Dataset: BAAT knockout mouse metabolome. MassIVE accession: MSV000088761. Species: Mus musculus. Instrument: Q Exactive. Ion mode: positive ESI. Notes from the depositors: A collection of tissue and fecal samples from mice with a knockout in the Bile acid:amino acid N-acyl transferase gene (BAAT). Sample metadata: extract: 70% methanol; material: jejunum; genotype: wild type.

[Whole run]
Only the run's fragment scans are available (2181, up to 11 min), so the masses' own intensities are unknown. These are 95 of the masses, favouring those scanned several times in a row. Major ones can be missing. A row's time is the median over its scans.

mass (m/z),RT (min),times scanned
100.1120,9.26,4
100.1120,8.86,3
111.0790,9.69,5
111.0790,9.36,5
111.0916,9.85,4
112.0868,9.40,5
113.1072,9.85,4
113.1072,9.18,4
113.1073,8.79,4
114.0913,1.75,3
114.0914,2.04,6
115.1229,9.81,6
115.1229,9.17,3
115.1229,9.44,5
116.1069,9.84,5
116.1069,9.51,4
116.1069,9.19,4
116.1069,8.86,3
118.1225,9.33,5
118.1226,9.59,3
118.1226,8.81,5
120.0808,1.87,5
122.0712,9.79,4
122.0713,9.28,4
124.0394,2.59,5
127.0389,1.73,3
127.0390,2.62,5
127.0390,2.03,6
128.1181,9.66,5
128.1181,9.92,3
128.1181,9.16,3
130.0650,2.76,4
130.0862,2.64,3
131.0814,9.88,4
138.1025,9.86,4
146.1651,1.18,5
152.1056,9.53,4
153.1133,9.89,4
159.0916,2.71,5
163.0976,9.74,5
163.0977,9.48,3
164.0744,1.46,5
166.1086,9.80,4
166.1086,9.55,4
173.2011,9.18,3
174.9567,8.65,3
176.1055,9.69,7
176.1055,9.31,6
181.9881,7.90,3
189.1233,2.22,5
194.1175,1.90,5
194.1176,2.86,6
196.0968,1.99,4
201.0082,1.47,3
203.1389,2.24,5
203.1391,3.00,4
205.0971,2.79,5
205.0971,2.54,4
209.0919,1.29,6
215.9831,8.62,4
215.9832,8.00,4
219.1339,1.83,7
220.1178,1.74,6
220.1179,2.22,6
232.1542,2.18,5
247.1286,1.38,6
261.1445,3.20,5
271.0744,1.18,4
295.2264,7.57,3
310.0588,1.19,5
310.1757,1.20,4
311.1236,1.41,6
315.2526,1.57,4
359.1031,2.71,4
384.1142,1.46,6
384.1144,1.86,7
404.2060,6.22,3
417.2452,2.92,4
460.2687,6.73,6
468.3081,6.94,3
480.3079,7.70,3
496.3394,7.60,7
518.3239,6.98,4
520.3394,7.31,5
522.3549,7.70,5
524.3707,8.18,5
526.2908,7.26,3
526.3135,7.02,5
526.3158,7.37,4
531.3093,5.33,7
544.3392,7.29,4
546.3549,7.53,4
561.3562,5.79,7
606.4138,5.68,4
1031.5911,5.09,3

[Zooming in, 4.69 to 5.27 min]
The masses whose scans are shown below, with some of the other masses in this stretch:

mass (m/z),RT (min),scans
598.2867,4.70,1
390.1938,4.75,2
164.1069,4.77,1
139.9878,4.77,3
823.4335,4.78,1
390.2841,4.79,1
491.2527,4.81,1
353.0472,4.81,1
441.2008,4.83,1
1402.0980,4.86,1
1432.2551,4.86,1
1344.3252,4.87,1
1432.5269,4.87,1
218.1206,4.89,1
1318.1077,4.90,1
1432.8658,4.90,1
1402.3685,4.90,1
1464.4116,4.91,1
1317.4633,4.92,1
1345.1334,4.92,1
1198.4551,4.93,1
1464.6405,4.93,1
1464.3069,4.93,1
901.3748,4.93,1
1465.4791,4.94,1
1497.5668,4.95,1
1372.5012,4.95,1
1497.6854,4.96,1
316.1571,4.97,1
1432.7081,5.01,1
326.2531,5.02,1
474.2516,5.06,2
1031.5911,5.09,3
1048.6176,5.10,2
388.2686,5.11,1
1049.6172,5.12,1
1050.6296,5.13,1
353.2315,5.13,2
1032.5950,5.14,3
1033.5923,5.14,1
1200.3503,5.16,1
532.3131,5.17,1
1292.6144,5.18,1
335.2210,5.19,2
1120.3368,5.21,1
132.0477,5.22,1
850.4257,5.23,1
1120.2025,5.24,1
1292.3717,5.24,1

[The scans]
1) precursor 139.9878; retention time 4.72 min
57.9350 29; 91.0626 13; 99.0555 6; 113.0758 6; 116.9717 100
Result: Likely inorganic or metal-containing ion. (p = 0.80)

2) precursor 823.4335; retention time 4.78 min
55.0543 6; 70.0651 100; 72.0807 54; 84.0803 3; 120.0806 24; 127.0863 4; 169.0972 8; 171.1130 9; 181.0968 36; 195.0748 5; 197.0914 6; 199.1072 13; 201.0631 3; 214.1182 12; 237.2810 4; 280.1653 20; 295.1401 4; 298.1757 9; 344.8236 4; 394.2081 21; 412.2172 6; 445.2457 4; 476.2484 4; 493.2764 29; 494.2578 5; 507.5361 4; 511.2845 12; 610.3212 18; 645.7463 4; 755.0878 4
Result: Ion C41H59N8O10+, likely [M+H]+ of C41H58N8O10; structure open. (p = 0.82).
Fragment ions:
  55.0543: C4H7+
  70.0651: C4H8N+
  72.0807: C4H10N+
  120.0806: C8H10N+
  127.0863: C6H11N2O+
  169.0972: C8H13N2O2+
  171.1130: C8H15N2O2+
  181.0968: C9H13N2O2+
  197.0914: C9H13N2O3+
  199.1072: C9H15N2O3+
  214.1182: C9H16N3O3+
  280.1653: C14H22N3O3+
  298.1757: C14H24N3O4+

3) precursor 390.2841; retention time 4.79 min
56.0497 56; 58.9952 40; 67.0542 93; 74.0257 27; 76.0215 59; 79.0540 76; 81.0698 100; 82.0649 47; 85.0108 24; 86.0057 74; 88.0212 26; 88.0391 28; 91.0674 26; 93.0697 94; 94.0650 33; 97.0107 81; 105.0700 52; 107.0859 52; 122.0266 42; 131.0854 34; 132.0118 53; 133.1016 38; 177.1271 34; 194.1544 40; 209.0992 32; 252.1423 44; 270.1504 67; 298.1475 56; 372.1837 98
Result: Ion formula probably C20H40NO6+. A better scan would help confirm this. (p = 0.90).
Fragment ions:
  56.0497: C3H6N+
  67.0542: C5H7+
  79.0540: C6H7+
  81.0698: C6H9+
  82.0649: C5H8N+
  88.0391: C3H6NO2+
  93.0697: C7H9+
  94.0650: C6H8N+
  105.0700: C8H9+
  107.0859: C8H11+
  131.0854: C10H11+
  133.1016: C10H13+
  177.1271: C12H17O+
  194.1544: C12H20NO+

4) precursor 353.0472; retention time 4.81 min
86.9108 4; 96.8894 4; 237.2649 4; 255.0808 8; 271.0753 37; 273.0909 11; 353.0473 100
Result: Ion formula probably C19H13O5S+. (p = 0.62).
Candidates for C19H12O5S [M+H]+, with the chance of each:
  13% 2-(3-oxoxanthen-9-yl)benzenesulfonic acid, O=c1ccc2c(-c3ccccc3S(=O)(=O)O)c3ccccc3oc-2c1
  11% O=S1(=O)OC2(c3ccccc3Oc3cc(O)ccc32)c2ccccc21 (in silico)
  76% not listed
Fragment ions:
  255.0808: C19H11O+ (loss of H2O4S)
  271.0753: C19H11O2+ (loss of H2O3S)
  273.0909: C19H13O2+ (loss of SO3)
  353.0473: precursor

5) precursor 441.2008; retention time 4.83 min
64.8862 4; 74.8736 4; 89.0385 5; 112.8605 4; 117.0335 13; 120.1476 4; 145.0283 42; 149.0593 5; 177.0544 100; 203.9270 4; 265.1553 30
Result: [M+H]+ of C24H28N2O6, probably Diferuloyl putrescine, COc1cc(C=CC(=O)NCCCCNC(=O)C=Cc2ccc(O)c(OC)c2)ccc1O. (p = 0.86). Class: Cinnamic acids and derivatives.
Candidates for C24H28N2O6 [M+H]+, with the chance of each:
  86% Diferuloyl putrescine, COc1cc(C=CC(=O)NCCCCNC(=O)C=Cc2ccc(O)c(OC)c2)ccc1O
  14% not listed
Fragment ions:
  89.0385: C7H5+
  117.0335: C8H5O+
  145.0283: C9H5O2+
  149.0593: C9H9O2+ from *C=Cc1ccc(O)c(OC)c1
  177.0544: C10H9O3+ feruloyl acylium
  265.1553: C14H21N2O3+ from *NCCCCNC(=O)C=Cc1ccc(O)c(OC)c1

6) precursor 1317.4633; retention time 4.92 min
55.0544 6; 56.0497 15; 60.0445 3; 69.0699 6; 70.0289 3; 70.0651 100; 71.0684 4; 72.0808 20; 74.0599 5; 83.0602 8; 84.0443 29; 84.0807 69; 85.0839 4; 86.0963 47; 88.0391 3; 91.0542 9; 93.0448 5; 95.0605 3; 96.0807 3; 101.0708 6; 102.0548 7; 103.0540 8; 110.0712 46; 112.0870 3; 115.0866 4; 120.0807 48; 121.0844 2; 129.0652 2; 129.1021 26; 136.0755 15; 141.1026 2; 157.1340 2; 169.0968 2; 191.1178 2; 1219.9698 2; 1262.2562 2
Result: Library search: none. No formula scored well. By mass alone: 136.0755 C8H10NO+, 129.1021 C6H13N2O+, 120.0807 C8H10N+, 110.0712 C5H8N3+, 103.0540 C8H7+, 102.0548 C4H8NO2+, 101.0708 C4H9N2O+, 91.0542 C7H7+, 86.0963 C5H12N+, 84.0807 C5H10N+, 84.0443 C4H6NO+, 83.0602 C4H7N2+, 74.0599 C3H8NO+, 72.0808 C4H10N+, 70.0651 C4H8N+, 69.0699 C5H9+, 56.0497 C3H6N+, 55.0544 C4H7+.

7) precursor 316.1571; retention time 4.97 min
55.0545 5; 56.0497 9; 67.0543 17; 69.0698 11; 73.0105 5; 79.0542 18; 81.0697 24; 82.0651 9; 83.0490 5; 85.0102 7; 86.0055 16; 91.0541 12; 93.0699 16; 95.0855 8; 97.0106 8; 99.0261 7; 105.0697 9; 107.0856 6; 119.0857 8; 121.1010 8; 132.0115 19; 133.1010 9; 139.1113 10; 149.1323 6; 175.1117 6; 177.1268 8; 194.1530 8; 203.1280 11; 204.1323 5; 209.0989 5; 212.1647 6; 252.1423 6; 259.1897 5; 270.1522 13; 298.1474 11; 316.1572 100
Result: Ion C15H26NO4S+, likely [M+H]+ of C15H25NO4S; structure open. (p = 0.75). Class: Carboxylic acids and derivatives.
Candidates for C15H25NO4S [M+H]+, with the chance of each:
  11% O=C(O)CCCCCCC=CCCC1NC(C(=O)O)CS1 (in silico)
  89% not listed
Fragment ions:
  55.0545: C4H7+
  56.0497: C3H6N+
  67.0543: C5H7+
  69.0698: C5H9+
  73.0105: C3H5S+
  79.0542: C6H7+
  81.0697: C6H9+
  82.0651: C5H8N+
  83.0490: C5H7O+
  85.0102: C4H5S+
  86.0055: C3H4NS+
  91.0541: C7H7+
  93.0699: C7H9+
  95.0855: C7H11+
  97.0106: C5H5S+
  99.0261: C5H7S+
  105.0697: C8H9+
  107.0856: C8H11+
  119.0857: C9H11+ (loss of C6H15NO4S)
  121.1010: C9H13+ (loss of C6H13NO4S)
  132.0115: C4H6NO2S+ (loss of C11H20O2)
  133.1010: C10H13+ (loss of C5H13NO4S)
  139.1113: C9H15O+ (loss of C6H11NO3S)
  149.1323: C11H17+ (loss of C4H9NO4S)
  175.1117: C12H15O+
  177.1268: C12H17O+ (loss of C3H9NO3S)
  194.1530: C12H20NO+ (loss of C3H6O3S)
  203.1280: C10H19O4+ (loss of C5H7NS)
  209.0989: C12H17OS+ (loss of C3H9NO3)
  212.1647: C12H22NO2+ (loss of C3H4O2S)
  252.1423: C14H22NOS+ (loss of CH2O2 + H2O)
  270.1522: C14H24NO2S+ (loss of CH2O2)
  298.1474: C15H24NO3S+ (loss of H2O)
  316.1572: precursor

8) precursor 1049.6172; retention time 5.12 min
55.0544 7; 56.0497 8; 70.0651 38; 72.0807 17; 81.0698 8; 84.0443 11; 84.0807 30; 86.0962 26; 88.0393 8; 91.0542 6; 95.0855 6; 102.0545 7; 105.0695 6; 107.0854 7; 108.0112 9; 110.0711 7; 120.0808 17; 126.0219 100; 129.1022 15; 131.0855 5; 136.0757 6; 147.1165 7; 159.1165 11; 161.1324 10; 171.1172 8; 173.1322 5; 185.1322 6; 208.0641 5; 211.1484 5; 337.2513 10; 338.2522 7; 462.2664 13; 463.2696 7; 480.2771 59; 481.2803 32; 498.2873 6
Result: Tentatively CC(CCC(=O)NCCS(C)(=O)=O)C1CCC2C3C(O)CC4CC(O)CCC4(C)C3CC(O)C12C or a related isomer (C27H47NO6S, [2M+Na]+). (p = 0.50). Class: Steroids and steroid derivatives. This ion alone may not settle the call.
Fragment ions:
  55.0544: C4H7+
  56.0497: C3H6N+
  70.0651: C4H8N+
  72.0807: C4H10N+
  81.0698: C6H9+
  84.0443: C4H6NO+
  84.0807: C5H10N+
  86.0962: C5H12N+
  88.0393: C3H6NO2+
  91.0542: C7H7+
  95.0855: C7H11+
  102.0545: C4H8NO2+
  105.0695: C8H9+
  107.0854: C8H11+
  108.0112: C2H6NO2S+
  120.0808: C8H10N+
  126.0219: C2H8NO3S+
  129.1022: C6H13N2O+
  131.0855: C10H11+
  136.0757: C8H10NO+
  147.1165: C11H15+
  159.1165: C12H15+
  161.1324: C12H17+
  171.1172: C13H15+
  173.1322: C13H17+
  185.1322: C14H17+
  208.0641: C7H14NO4S+

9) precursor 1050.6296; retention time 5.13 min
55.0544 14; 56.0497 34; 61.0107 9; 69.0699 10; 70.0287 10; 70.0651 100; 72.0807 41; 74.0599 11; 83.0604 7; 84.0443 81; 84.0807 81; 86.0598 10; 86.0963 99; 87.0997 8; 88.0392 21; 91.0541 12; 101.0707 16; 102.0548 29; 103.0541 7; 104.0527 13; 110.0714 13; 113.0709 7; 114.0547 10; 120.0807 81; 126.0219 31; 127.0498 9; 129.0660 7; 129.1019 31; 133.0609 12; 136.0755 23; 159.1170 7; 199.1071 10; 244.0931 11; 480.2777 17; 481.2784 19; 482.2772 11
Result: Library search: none. No formula scored well. By mass alone: 159.1170 C12H15+, 136.0755 C8H10NO+, 129.1019 C6H13N2O+, 129.0660 C5H9N2O2+, 127.0498 C5H7N2O2+, 120.0807 C8H10N+, 114.0547 C5H8NO2+, 113.0709 C5H9N2O+, 110.0714 C5H8N3+, 103.0541 C8H7+, 102.0548 C4H8NO2+, 101.0707 C4H9N2O+, 91.0541 C7H7+, 88.0392 C3H6NO2+, 86.0963 C5H12N+, 86.0598 C4H8NO+, 84.0807 C5H10N+, 84.0443 C4H6NO+, 83.0604 C4H7N2+, 74.0599 C3H8NO+, 72.0807 C4H10N+, 70.0651 C4H8N+, 70.0287 C3H4NO+, 69.0699 C5H9+, 56.0497 C3H6N+, 55.0544 C4H7+.

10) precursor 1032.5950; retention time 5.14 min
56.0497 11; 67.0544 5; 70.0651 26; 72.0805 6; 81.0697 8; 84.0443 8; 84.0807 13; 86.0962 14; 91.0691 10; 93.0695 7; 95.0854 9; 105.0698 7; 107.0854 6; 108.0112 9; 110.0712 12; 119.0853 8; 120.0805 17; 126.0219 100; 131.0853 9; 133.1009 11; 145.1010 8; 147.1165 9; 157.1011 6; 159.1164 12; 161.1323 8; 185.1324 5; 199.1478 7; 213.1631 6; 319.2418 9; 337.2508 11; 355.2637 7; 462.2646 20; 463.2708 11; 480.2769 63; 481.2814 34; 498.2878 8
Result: Ion formula C52H91N2O14S2+; adduct and structure open. What was isolated is the M+1 isotope of that ion. (p = 0.98)

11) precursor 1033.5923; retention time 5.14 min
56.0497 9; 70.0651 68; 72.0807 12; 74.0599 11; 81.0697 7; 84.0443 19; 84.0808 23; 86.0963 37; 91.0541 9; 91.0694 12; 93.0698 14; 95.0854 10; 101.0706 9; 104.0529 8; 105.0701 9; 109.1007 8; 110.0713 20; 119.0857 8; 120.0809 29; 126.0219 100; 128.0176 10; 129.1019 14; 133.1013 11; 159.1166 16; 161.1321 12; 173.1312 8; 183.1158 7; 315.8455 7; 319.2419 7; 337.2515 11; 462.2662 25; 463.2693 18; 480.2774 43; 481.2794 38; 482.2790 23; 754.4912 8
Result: Ion formula probably C52H91N2O14S2+. What was isolated is the M+2 isotope of that ion. (p = 0.85)

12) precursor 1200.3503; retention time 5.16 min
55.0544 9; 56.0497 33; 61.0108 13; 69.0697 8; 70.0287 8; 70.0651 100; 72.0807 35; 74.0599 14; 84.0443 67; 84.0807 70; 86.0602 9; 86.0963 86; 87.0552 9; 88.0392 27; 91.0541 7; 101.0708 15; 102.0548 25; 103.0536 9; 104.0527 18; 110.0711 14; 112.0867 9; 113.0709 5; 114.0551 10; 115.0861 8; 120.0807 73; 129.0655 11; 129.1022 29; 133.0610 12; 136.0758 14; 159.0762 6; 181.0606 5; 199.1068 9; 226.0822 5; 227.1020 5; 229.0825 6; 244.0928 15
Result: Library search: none. No formula scored well. By mass alone: 159.0762 C6H11N2O3+, 136.0758 C8H10NO+, 129.1022 C6H13N2O+, 129.0655 C5H9N2O2+, 120.0807 C8H10N+, 115.0861 C5H11N2O+, 114.0551 C5H8NO2+, 113.0709 C5H9N2O+, 112.0867 C5H10N3+, 110.0711 C5H8N3+, 103.0536 C8H7+, 102.0548 C4H8NO2+, 101.0708 C4H9N2O+, 91.0541 C7H7+, 88.0392 C3H6NO2+, 87.0552 C3H7N2O+, 86.0963 C5H12N+, 86.0602 C4H8NO+, 84.0807 C5H10N+, 84.0443 C4H6NO+, 74.0599 C3H8NO+, 72.0807 C4H10N+, 70.0651 C4H8N+, 70.0287 C3H4NO+, 69.0697 C5H9+, 56.0497 C3H6N+, 55.0544 C4H7+.

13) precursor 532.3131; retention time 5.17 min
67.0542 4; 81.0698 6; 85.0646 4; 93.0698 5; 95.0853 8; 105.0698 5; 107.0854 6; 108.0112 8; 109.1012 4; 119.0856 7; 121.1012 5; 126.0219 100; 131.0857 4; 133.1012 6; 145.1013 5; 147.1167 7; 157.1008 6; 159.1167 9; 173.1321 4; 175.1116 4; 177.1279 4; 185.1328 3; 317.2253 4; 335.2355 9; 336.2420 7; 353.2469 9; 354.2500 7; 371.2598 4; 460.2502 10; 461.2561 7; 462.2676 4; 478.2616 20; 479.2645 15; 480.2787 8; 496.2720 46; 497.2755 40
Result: Ion C26H47N2O7S+, likely [M+NH4]+ of C26H43NO7S; structure open. (p = 0.91) Class: Steroids and steroid derivatives. What was isolated is the M+1 isotope of that ion.

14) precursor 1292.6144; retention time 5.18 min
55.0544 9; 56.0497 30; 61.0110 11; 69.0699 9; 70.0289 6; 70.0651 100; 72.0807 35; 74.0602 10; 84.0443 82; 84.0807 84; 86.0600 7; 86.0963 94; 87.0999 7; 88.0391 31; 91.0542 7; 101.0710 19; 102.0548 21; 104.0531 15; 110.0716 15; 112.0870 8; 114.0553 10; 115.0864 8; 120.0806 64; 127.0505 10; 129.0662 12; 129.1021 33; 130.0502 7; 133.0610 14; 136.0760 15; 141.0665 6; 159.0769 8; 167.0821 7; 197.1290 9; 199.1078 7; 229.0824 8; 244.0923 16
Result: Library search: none. No formula scored well. By mass alone: 136.0760 C8H10NO+, 130.0502 C5H8NO3+, 129.1021 C6H13N2O+, 129.0662 C5H9N2O2+, 127.0505 C5H7N2O2+, 120.0806 C8H10N+, 115.0864 C5H11N2O+, 114.0553 C5H8NO2+, 112.0870 C5H10N3+, 102.0548 C4H8NO2+, 101.0710 C4H9N2O+, 91.0542 C7H7+, 88.0391 C3H6NO2+, 86.0963 C5H12N+, 86.0600 C4H8NO+, 84.0807 C5H10N+, 84.0443 C4H6NO+, 74.0602 C3H8NO+, 72.0807 C4H10N+, 70.0651 C4H8N+, 70.0289 C3H4NO+, 69.0699 C5H9+, 56.0497 C3H6N+, 55.0544 C4H7+.

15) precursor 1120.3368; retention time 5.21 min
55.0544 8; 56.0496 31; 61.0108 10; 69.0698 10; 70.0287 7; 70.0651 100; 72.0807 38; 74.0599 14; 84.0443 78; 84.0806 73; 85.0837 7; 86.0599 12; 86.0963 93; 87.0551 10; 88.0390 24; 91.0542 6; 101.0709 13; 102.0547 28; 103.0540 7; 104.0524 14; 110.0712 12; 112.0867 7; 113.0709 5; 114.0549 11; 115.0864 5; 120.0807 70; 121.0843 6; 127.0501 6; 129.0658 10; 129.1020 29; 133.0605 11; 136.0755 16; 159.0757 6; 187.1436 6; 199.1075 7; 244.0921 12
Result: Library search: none. No formula scored well. By mass alone: 159.0757 C6H11N2O3+, 136.0755 C8H10NO+, 129.1020 C6H13N2O+, 129.0658 C5H9N2O2+, 127.0501 C5H7N2O2+, 120.0807 C8H10N+, 115.0864 C5H11N2O+, 114.0549 C5H8NO2+, 113.0709 C5H9N2O+, 112.0867 C5H10N3+, 110.0712 C5H8N3+, 103.0540 C8H7+, 102.0547 C4H8NO2+, 101.0709 C4H9N2O+, 91.0542 C7H7+, 88.0390 C3H6NO2+, 87.0551 C3H7N2O+, 86.0963 C5H12N+, 86.0599 C4H8NO+, 84.0806 C5H10N+, 84.0443 C4H6NO+, 74.0599 C3H8NO+, 72.0807 C4H10N+, 70.0651 C4H8N+, 70.0287 C3H4NO+, 69.0698 C5H9+, 56.0496 C3H6N+, 55.0544 C4H7+.

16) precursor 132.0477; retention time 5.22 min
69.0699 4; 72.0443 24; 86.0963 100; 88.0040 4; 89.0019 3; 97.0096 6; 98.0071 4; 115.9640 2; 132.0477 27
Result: Ion formula probably C5H10NOS+. Possibly formed in the source. Much of the strong signal is not assigned to this ion.

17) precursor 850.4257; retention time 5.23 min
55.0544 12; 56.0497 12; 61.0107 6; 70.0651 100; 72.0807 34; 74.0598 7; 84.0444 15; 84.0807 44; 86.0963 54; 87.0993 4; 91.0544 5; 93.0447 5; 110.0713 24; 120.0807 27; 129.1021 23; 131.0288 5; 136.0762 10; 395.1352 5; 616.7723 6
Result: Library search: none. No formula scored well. By mass alone: 129.1021 C6H13N2O+, 120.0807 C8H10N+, 110.0713 C5H8N3+, 93.0447 C5H5N2+, 86.0963 C5H12N+, 84.0807 C5H10N+, 84.0444 C4H6NO+, 74.0598 C3H8NO+, 72.0807 C4H10N+, 70.0651 C4H8N+, 56.0497 C3H6N+, 55.0544 C4H7+.

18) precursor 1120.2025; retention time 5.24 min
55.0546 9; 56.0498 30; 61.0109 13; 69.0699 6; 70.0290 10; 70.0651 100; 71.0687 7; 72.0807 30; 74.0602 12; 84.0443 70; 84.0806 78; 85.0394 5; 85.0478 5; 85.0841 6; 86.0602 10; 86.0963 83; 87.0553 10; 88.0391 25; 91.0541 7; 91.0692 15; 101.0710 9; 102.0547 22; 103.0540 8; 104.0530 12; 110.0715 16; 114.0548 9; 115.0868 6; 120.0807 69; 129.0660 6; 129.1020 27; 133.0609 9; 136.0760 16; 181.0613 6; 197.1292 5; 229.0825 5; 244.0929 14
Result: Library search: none. No formula scored well. By mass alone: 136.0760 C8H10NO+, 129.1020 C6H13N2O+, 129.0660 C5H9N2O2+, 120.0807 C8H10N+, 115.0868 C5H11N2O+, 114.0548 C5H8NO2+, 110.0715 C5H8N3+, 103.0540 C8H7+, 102.0547 C4H8NO2+, 101.0710 C4H9N2O+, 91.0541 C7H7+, 88.0391 C3H6NO2+, 87.0553 C3H7N2O+, 86.0963 C5H12N+, 86.0602 C4H8NO+, 84.0806 C5H10N+, 84.0443 C4H6NO+, 74.0602 C3H8NO+, 72.0807 C4H10N+, 70.0651 C4H8N+, 70.0290 C3H4NO+, 69.0699 C5H9+, 56.0498 C3H6N+, 55.0546 C4H7+.

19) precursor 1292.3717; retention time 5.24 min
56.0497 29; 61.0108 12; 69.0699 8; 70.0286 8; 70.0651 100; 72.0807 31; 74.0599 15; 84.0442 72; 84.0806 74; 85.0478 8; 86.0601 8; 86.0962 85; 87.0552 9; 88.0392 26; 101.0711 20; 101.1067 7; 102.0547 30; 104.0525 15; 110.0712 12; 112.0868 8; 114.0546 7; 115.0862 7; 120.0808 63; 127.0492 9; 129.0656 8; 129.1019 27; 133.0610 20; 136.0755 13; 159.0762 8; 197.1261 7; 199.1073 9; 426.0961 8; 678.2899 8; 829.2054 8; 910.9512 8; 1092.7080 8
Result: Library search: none. No formula scored well. By mass alone: 159.0762 C6H11N2O3+, 136.0755 C8H10NO+, 129.1019 C6H13N2O+, 129.0656 C5H9N2O2+, 120.0808 C8H10N+, 115.0862 C5H11N2O+, 114.0546 C5H8NO2+, 112.0868 C5H10N3+, 110.0712 C5H8N3+, 102.0547 C4H8NO2+, 101.1067 C5H13N2+, 101.0711 C4H9N2O+, 88.0392 C3H6NO2+, 87.0552 C3H7N2O+, 86.0962 C5H12N+, 86.0601 C4H8NO+, 84.0806 C5H10N+, 84.0442 C4H6NO+, 74.0599 C3H8NO+, 72.0807 C4H10N+, 70.0651 C4H8N+, 70.0286 C3H4NO+, 69.0699 C5H9+, 56.0497 C3H6N+.

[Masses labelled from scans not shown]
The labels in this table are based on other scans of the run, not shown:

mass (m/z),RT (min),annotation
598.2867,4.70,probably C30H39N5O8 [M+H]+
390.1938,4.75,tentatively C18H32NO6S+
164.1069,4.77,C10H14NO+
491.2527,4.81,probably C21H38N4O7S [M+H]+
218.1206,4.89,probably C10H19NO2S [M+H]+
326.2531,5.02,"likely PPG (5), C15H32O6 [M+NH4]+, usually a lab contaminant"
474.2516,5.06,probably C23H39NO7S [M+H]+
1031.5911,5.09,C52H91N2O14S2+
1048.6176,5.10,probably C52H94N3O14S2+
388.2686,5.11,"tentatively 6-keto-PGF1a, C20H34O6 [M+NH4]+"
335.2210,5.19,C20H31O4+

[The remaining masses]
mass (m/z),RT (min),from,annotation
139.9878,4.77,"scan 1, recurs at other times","probably an inorganic or metal-containing ion (perhaps background, or a peak's tail)"
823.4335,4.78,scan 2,probably C41H58N8O10 [M+H]+
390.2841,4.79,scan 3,tentatively C20H40NO6+
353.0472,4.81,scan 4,tentatively C19H13O5S+
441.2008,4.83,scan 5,"likely Diferuloyl putrescine, C24H28N2O6 [M+H]+"
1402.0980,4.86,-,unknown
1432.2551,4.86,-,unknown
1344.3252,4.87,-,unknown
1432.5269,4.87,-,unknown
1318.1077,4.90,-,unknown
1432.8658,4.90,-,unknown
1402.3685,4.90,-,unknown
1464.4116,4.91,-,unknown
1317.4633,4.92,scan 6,unknown
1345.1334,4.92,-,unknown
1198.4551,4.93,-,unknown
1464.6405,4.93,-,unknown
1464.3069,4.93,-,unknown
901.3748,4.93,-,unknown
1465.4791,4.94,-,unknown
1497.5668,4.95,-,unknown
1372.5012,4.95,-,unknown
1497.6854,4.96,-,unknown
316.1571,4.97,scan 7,probably C15H25NO4S [M+H]+
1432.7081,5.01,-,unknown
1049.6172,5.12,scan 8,"tentatively CC(CCC(=O)NCCS(C)(=O)=O)C1CCC2C3C(O)CC4CC(O)CCC4(C)C3CC(O)C12C or an isomer, C27H47NO6S [2M+Na]+"
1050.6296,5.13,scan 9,unknown
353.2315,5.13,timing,probably [M+H-H2O]+ of the molecule that gives 388.2686 (tentatively 6-keto-PGF1a)
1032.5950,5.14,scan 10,perhaps an isotope peak of C52H91N2O14S2+
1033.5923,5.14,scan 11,perhaps an isotope peak of C52H91N2O14S2+
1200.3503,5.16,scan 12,unknown
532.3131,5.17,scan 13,perhaps an isotope peak of C26H47N2O7S+
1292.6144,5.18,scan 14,unknown
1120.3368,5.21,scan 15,unknown
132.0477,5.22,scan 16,tentatively C5H10NOS+ (the spectrum may be mixed)
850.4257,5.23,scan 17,unknown
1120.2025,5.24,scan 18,unknown
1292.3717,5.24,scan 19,unknown

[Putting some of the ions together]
- At 5.11 min, 2 masses probably come from one molecule, tentatively 6-keto-PGF1a (C20H34O6): 388.2686 [M+NH4]+ and 353.2315 [M+H-H2O]+.